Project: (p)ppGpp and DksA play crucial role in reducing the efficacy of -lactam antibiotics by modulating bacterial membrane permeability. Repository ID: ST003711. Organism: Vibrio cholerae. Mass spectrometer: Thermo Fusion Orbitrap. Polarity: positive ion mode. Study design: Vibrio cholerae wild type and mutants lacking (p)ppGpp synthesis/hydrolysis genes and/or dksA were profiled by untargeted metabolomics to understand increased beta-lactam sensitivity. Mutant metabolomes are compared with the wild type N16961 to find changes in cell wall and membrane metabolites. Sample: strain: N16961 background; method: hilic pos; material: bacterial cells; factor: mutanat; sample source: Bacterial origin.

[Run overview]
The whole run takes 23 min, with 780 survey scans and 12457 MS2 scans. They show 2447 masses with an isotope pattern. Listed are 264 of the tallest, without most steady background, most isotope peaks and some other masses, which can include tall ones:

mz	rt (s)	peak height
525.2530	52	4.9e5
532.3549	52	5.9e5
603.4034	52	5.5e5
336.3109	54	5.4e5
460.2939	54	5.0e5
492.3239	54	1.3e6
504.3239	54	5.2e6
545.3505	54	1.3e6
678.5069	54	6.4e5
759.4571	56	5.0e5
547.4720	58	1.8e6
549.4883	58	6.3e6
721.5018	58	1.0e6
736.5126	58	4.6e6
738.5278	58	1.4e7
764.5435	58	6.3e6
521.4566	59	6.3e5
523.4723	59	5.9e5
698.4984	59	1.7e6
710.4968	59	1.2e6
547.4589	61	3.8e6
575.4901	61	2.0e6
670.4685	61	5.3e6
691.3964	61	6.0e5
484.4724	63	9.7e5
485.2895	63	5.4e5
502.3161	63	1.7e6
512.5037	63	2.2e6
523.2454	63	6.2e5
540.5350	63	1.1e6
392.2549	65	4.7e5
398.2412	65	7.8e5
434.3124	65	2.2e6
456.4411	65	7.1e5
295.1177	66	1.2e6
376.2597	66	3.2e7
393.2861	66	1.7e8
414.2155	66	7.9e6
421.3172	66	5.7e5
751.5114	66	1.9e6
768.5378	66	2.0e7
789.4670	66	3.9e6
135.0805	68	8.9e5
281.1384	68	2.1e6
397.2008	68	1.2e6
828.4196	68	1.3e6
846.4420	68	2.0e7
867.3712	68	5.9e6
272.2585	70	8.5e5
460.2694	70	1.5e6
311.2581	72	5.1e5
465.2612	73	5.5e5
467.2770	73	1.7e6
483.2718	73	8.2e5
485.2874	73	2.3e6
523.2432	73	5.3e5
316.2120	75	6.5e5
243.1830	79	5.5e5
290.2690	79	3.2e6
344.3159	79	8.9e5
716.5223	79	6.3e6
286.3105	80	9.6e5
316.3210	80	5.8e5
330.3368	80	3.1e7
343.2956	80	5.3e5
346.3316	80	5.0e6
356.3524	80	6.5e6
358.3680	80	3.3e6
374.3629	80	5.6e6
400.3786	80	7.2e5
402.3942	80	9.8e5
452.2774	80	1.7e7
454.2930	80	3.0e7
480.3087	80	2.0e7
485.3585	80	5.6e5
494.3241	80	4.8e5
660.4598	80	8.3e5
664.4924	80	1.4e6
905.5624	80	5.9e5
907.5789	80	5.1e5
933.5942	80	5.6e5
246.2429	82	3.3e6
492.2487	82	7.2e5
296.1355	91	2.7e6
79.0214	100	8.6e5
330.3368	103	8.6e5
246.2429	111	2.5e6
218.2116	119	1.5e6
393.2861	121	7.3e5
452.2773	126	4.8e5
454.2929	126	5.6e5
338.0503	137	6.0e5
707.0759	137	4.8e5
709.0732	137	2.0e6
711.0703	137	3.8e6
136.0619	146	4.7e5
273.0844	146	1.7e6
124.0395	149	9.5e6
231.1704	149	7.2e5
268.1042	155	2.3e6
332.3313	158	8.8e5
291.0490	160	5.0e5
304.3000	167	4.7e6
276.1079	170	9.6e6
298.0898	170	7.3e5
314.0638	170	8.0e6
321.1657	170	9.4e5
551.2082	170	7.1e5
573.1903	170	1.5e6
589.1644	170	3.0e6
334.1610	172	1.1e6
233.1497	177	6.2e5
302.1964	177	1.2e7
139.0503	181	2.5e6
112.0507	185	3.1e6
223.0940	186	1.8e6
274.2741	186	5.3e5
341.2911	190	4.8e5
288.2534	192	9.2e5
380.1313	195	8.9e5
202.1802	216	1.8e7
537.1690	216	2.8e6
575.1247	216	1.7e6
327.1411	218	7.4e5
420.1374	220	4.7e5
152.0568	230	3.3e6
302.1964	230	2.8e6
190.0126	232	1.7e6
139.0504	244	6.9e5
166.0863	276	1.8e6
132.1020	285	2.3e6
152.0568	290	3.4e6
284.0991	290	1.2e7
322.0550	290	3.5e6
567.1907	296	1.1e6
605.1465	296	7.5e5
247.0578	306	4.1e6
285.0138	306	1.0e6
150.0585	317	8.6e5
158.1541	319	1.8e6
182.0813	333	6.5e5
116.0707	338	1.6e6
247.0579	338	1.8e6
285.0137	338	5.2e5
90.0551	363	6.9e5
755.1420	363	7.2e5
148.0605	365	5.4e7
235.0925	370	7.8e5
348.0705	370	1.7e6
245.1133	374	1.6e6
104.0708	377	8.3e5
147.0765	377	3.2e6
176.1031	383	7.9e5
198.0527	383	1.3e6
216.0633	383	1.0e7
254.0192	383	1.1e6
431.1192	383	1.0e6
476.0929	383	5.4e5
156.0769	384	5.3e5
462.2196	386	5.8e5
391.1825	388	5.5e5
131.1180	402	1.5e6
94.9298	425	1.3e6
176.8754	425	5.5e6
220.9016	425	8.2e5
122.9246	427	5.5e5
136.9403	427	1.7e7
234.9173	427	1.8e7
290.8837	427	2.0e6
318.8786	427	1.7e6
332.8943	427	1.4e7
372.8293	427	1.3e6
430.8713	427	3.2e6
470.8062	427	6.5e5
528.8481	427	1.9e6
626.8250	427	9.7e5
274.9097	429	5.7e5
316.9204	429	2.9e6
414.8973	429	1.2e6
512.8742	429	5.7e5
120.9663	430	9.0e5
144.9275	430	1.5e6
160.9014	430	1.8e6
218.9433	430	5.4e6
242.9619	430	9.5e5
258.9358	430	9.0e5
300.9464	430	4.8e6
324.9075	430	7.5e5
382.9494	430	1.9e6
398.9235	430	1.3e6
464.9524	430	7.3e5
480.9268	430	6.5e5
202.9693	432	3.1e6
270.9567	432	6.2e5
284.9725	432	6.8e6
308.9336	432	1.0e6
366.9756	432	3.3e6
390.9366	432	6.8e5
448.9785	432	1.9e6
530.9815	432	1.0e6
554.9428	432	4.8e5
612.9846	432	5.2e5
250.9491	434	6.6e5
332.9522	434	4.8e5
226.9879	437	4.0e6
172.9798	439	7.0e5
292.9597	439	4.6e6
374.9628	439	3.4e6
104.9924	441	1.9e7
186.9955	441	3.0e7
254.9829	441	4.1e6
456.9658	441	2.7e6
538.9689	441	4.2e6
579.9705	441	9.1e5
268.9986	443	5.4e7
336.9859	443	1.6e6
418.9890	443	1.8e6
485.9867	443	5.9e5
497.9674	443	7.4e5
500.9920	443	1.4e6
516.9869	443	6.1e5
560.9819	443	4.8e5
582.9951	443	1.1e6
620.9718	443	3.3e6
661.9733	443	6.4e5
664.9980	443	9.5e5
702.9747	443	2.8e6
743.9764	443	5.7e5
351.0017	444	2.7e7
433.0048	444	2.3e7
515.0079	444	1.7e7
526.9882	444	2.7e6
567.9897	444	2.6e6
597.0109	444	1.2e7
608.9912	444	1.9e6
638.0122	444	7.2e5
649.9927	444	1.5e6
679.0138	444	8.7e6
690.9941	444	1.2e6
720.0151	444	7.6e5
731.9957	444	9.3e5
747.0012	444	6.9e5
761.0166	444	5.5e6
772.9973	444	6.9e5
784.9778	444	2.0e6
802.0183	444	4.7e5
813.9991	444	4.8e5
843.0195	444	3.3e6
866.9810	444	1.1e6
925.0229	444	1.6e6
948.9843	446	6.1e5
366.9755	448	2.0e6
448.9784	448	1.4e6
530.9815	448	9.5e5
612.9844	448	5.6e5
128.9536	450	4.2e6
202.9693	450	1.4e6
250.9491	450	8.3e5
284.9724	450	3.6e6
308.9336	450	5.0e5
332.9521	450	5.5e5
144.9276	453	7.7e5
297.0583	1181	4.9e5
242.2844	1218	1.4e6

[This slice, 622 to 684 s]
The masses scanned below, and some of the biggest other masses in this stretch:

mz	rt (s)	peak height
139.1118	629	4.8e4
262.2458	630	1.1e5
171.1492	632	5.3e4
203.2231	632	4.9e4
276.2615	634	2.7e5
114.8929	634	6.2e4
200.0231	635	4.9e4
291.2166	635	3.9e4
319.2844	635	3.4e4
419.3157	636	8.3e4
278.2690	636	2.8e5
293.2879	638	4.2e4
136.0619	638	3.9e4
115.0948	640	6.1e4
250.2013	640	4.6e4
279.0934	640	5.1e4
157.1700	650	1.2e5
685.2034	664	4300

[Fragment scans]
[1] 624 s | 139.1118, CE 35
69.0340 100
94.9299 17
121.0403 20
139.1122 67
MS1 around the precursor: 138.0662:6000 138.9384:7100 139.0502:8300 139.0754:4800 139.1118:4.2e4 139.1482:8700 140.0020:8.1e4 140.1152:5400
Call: Ion C9H15O+, likely [M+H]+ of C9H14O; structure open. Estimated probability 0.88.
Assigned peaks: 139.1122 = C9H15O+ (precursor); 69.0340 = C4H5O+ (C5H10 lost)
Chance of each structure for C9H14O [M+H]+: 28% Isophorone, CC1=CC(=O)CC(C)(C)C1; 9% 2-pentylfuran, CCCCCc1ccco1; 63% not listed

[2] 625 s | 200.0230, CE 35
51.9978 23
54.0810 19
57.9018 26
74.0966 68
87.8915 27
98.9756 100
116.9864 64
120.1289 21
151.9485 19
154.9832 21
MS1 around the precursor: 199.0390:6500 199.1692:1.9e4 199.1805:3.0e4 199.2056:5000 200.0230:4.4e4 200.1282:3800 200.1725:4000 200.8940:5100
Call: Reads as inorganic or metal-containing ion. A better scan would help confirm this. Estimated probability 0.78.

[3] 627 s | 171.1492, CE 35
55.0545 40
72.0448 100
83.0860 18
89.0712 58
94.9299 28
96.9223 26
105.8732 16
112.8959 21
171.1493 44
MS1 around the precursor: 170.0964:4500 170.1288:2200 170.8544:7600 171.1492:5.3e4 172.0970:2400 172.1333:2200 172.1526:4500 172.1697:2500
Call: [M+H]+ of C9H18N2O; best candidate, uncertain: 3-Cyclohexyl-1,1-dimethylurea, CN(C)C(=O)NC1CCCCC1. Estimated probability 0.60.
Assigned peaks: 171.1493 = C9H19N2O+ (precursor); 89.0712 = C3H9N2O+ (C6H10 lost); 83.0860 = C6H11+ (C3H8N2O lost); 72.0448 = C3H6NO+ (C6H13N lost); 55.0545 = C4H7+
Chance of each structure for C9H18N2O [M+H]+: 60% 3-Cyclohexyl-1,1-dimethylurea, CN(C)C(=O)NC1CCCCC1; 5% N,N,4,4,6-pentamethyl-5,6-dihydro-1,3-oxazin-2-amine, CC1CC(C)(C)N=C(N(C)C)O1; 35% not listed

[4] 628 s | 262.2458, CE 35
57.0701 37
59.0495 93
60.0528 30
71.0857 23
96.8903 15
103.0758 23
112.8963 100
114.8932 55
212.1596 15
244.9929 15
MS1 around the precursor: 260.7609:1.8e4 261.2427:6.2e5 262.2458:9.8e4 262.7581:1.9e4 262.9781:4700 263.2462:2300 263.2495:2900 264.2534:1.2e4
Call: Composition C15H33O3+; not identified further. What was isolated is the M+1 isotope of that ion.

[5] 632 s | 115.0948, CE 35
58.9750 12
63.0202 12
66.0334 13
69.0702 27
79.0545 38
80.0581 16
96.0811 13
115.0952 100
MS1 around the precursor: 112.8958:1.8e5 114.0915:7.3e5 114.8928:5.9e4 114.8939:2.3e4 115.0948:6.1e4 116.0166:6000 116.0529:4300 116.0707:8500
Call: [M+H]+ of C6H11NO; best candidate, uncertain: Caprolactam, OC1=NCCCCC1. What was isolated is the M+1 isotope of that ion. Estimated probability 0.68. The spectrum may be mixed.

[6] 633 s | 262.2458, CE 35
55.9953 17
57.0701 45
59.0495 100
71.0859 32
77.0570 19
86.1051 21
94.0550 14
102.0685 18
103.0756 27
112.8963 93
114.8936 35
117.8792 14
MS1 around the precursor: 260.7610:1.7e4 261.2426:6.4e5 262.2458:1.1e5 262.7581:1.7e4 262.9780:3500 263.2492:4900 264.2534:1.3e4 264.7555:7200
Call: Ion C15H33O3+, likely [M+H]+ of C15H32O3; structure open. Estimated probability 0.90. Class: Organooxygen compounds. What was isolated is the M+1 isotope of that ion.

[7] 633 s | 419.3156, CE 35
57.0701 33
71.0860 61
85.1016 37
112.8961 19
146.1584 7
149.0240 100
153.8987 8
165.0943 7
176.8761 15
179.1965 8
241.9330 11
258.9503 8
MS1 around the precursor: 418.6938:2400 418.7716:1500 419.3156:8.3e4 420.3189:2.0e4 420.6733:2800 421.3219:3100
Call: Tentative formulas, best first: C26H43O4+, score 0.78. If right, neutral C26H42O4, [M+H]+. If C26H43O4+: fragments: 149.0240 C8H5O3+, 85.1016 C6H13+, 71.0860 C5H11+, 57.0701 C4H9+. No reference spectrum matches.

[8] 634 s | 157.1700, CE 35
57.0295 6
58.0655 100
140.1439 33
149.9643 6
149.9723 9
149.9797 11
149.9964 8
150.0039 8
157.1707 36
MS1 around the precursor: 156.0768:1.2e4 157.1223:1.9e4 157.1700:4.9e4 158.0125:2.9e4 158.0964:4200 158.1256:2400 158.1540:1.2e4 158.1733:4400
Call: [M+H]+ of C9H20N2; best candidate, uncertain: 4-Amino-2,2,6,6-tetramethylpyridine, CC1(C)CC(N)CC(C)(C)N1. Estimated probability 0.54.
Assigned peaks: 157.1707 = C9H21N2+ (precursor); 140.1439 = C9H18N+ (NH3 lost); 58.0655 = C3H8N+ (C6H13N lost)
Chance of each structure for C9H20N2 [M+H]+: 54% 4-Amino-2,2,6,6-tetramethylpyridine, CC1(C)CC(N)CC(C)(C)N1; 46% not listed

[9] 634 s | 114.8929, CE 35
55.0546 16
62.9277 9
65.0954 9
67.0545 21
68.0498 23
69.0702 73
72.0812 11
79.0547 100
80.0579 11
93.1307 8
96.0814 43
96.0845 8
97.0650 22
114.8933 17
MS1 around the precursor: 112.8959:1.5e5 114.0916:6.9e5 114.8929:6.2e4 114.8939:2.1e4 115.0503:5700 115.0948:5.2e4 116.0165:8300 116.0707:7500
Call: Formula: undetermined. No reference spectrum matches. The spectrum may be mixed.

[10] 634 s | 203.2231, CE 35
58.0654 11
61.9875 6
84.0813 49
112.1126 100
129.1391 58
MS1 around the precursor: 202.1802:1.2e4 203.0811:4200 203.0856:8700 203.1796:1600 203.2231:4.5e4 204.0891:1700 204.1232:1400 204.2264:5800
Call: C10H26N4, seen as [M+H]+; assigned to Spermine, NCCCNCCCCNCCCN. Estimated probability 0.93.
Assigned peaks: 129.1391 = C7H17N2+ (piece *CCCCNCCCN); 84.0813 = C5H10N+; 58.0654 = C3H8N+
Chance of each structure for C10H26N4 [M+H]+: 93% Spermine, NCCCNCCCCNCCCN; 7% not listed

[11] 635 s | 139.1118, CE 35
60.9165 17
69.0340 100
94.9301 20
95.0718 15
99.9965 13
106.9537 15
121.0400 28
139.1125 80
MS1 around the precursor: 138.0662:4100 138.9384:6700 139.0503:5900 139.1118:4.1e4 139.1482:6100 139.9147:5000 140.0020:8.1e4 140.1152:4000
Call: Ion C9H15O+, likely [M+H]+ of C9H14O; structure open.

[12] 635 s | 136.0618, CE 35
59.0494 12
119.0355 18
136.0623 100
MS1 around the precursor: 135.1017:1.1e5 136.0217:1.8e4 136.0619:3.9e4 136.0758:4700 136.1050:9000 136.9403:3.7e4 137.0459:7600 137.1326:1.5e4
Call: Composition C5H6N5+; not identified further. A better scan would help confirm this. Estimated probability 0.98.
Assigned peaks: 136.0623 = C5H6N5+ (precursor); 119.0355 = C5H3N4+ (NH3 lost)

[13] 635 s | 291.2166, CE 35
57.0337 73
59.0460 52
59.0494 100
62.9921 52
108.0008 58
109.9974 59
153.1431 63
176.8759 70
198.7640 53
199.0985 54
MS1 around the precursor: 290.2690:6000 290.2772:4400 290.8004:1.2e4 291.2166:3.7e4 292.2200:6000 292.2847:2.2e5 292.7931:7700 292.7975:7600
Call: Best ion formula, uncertain: C15H31O5+. Some main peaks are unassigned, so the spectrum may be mixed.

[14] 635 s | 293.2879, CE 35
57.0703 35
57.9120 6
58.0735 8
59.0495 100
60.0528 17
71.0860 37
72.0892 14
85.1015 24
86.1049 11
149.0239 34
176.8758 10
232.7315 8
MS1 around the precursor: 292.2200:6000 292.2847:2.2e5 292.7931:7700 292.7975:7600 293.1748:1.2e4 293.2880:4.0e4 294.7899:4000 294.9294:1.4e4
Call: Ion C16H38NO3+, likely [M+NH4]+ of C16H34O3; structure open. What was isolated is the M+1 isotope of that ion. Estimated probability 0.89.

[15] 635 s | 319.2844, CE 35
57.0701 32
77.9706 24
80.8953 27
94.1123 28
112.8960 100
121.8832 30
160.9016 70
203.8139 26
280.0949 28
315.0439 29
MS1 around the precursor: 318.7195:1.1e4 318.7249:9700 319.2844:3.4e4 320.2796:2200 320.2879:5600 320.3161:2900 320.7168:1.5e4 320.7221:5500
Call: Best ion formula, uncertain: C18H39O4+. This ion alone may not settle the call. Some main peaks are unassigned, so the spectrum may be mixed.

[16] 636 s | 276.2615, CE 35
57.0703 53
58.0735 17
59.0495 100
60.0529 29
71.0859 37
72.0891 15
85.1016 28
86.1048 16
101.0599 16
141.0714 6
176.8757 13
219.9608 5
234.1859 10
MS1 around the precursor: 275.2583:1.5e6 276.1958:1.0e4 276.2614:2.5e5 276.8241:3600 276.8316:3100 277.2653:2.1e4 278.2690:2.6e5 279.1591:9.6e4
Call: Ion C16H35O3+, likely [M+H]+ of C16H34O3; structure open. What was isolated is the M+1 isotope of that ion. Estimated probability 0.92.

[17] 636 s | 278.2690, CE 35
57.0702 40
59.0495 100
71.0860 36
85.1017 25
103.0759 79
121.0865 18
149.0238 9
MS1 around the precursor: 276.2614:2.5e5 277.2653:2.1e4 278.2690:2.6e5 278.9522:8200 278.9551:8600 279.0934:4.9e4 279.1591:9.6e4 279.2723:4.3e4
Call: Tentatively 1-[2-(2-methoxyethoxy)ethoxy]decane, CCCCCCCCCCOCCOCCOC or a related isomer (C15H32O3, [M+NH4]+). Estimated probability 0.52. Class: Organooxygen compounds.
Assigned peaks: 121.0865 = C5H13O3+; 103.0759 = C5H11O2+; 85.1017 = C6H13+; 71.0860 = C5H11+; 59.0495 = C3H7O+; 57.0702 = C4H9+

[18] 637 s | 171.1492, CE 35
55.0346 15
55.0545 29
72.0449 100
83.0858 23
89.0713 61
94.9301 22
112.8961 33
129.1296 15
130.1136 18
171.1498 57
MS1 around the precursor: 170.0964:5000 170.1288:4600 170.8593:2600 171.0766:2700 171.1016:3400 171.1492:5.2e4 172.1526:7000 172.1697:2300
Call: [M+H]+ of C9H18N2O; best candidate, uncertain: 3-Cyclohexyl-1,1-dimethylurea, CN(C)C(=O)NC1CCCCC1. Estimated probability 0.60.
Assigned peaks: 171.1498 = C9H19N2O+ (precursor); 89.0713 = C3H9N2O+ (C6H10 lost); 83.0858 = C6H11+ (C3H8N2O lost); 72.0449 = C3H6NO+ (C6H13N lost); 55.0545 = C4H7+
Chance of each structure for C9H18N2O [M+H]+: 60% 3-Cyclohexyl-1,1-dimethylurea, CN(C)C(=O)NC1CCCCC1; 5% N,N,4,4,6-pentamethyl-5,6-dihydro-1,3-oxazin-2-amine, CC1CC(C)(C)N=C(N(C)C)O1; 35% not listed

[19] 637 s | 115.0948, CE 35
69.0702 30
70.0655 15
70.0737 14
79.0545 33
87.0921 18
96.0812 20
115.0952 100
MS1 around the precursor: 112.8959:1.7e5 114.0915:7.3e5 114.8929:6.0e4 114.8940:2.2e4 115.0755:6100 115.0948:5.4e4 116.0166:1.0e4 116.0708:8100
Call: [M+H]+ of C6H11NO; best candidate, uncertain: Caprolactam, OC1=NCCCCC1. What was isolated is the M+1 isotope of that ion. Estimated probability 0.68. The spectrum may be mixed.

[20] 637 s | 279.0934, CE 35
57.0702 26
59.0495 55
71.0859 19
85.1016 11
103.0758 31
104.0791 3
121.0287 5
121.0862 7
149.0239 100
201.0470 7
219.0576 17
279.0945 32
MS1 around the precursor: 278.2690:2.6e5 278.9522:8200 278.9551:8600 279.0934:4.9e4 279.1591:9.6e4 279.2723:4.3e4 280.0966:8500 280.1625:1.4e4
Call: Best ion formula, uncertain: C18H16OP+. Some main peaks are unassigned, so the spectrum may be mixed. The spectrum may be mixed.

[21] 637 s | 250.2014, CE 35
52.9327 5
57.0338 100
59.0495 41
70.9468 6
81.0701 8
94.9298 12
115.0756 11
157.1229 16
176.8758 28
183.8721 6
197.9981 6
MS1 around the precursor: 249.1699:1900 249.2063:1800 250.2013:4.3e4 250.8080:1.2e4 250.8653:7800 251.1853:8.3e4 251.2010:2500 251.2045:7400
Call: Best ion formula, uncertain: C12H28NO4+. Estimated probability 0.67.
Assigned peaks: 157.1229 = C9H17O2+; 115.0756 = C6H11O2+; 81.0701 = C6H9+; 59.0495 = C3H7O+; 57.0338 = C3H5O+
Chance of each structure for C12H24O4 [M+NH4]+: 31% C=CCOCC(C)OCC(C)OCC(C)O; 5% 2-[2-(2-prop-2-enoxypropoxy)propoxy]propan-1-ol, C=CCOC(C)COC(C)COC(C)CO; 64% not listed

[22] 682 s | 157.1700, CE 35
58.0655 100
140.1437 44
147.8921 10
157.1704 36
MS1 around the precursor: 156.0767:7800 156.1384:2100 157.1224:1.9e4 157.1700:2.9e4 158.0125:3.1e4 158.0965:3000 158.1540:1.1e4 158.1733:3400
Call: Ion C9H21N2+, likely [M+H]+ of C9H20N2; structure open. Estimated probability 0.72.
Assigned peaks: 157.1704 = C9H21N2+ (precursor); 140.1437 = C9H18N+ (NH3 lost); 58.0655 = C3H8N+ (C6H13N lost)
Chance of each structure for C9H20N2 [M+H]+: 29% 4-Amino-2,2,6,6-tetramethylpyridine, CC1(C)CC(N)CC(C)(C)N1; 3% N'-(2-cyclobutylethyl)propane-1,3-diamine, NCCCNCCC1CCC1; 68% not listed

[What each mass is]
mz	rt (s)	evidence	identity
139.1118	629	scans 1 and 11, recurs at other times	probably C9H14O [M+H]+ (perhaps background, or a peak's tail)
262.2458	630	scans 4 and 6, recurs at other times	perhaps an isotope peak of C15H33O3+ (perhaps background, or a peak's tail)
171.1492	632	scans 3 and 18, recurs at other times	tentatively 3-Cyclohexyl-1,1-dimethylurea, C9H18N2O [M+H]+ (perhaps background, or a peak's tail)
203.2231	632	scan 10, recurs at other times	Spermine, C10H26N4 [M+H]+ (perhaps background, or a peak's tail)
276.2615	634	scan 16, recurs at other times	perhaps an isotope peak of C16H35O3+ (perhaps background, or a peak's tail)
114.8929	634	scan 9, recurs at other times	unknown (perhaps background, or a peak's tail)
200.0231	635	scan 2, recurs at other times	probably an inorganic or metal-containing ion (perhaps background, or a peak's tail)
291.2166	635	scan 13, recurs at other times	tentatively C15H31O5+ (the spectrum may be mixed) (perhaps background, or a peak's tail)
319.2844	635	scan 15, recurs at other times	tentatively C18H39O4+ (the spectrum may be mixed) (perhaps background, or a peak's tail)
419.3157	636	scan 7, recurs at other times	unknown (perhaps background, or a peak's tail)
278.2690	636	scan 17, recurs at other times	tentatively 1-[2-(2-methoxyethoxy)ethoxy]decane or an isomer, C15H32O3 [M+NH4]+, usually a lab contaminant (perhaps background, or a peak's tail)
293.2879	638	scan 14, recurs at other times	perhaps an isotope peak of C16H38NO3+ (perhaps background, or a peak's tail)
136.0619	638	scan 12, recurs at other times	probably C5H6N5+ (perhaps background, or a peak's tail)
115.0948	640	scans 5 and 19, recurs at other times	perhaps an isotope peak of C6H12NO+ (perhaps background, or a peak's tail)
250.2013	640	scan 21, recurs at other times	tentatively C12H28NO4+ (perhaps background, or a peak's tail)
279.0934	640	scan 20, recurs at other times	tentatively C18H16OP+ (the spectrum may be mixed) (perhaps background, or a peak's tail)
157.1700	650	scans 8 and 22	tentatively 4-Amino-2,2,6,6-tetramethylpyridine, C9H20N2 [M+H]+, usually a lab contaminant
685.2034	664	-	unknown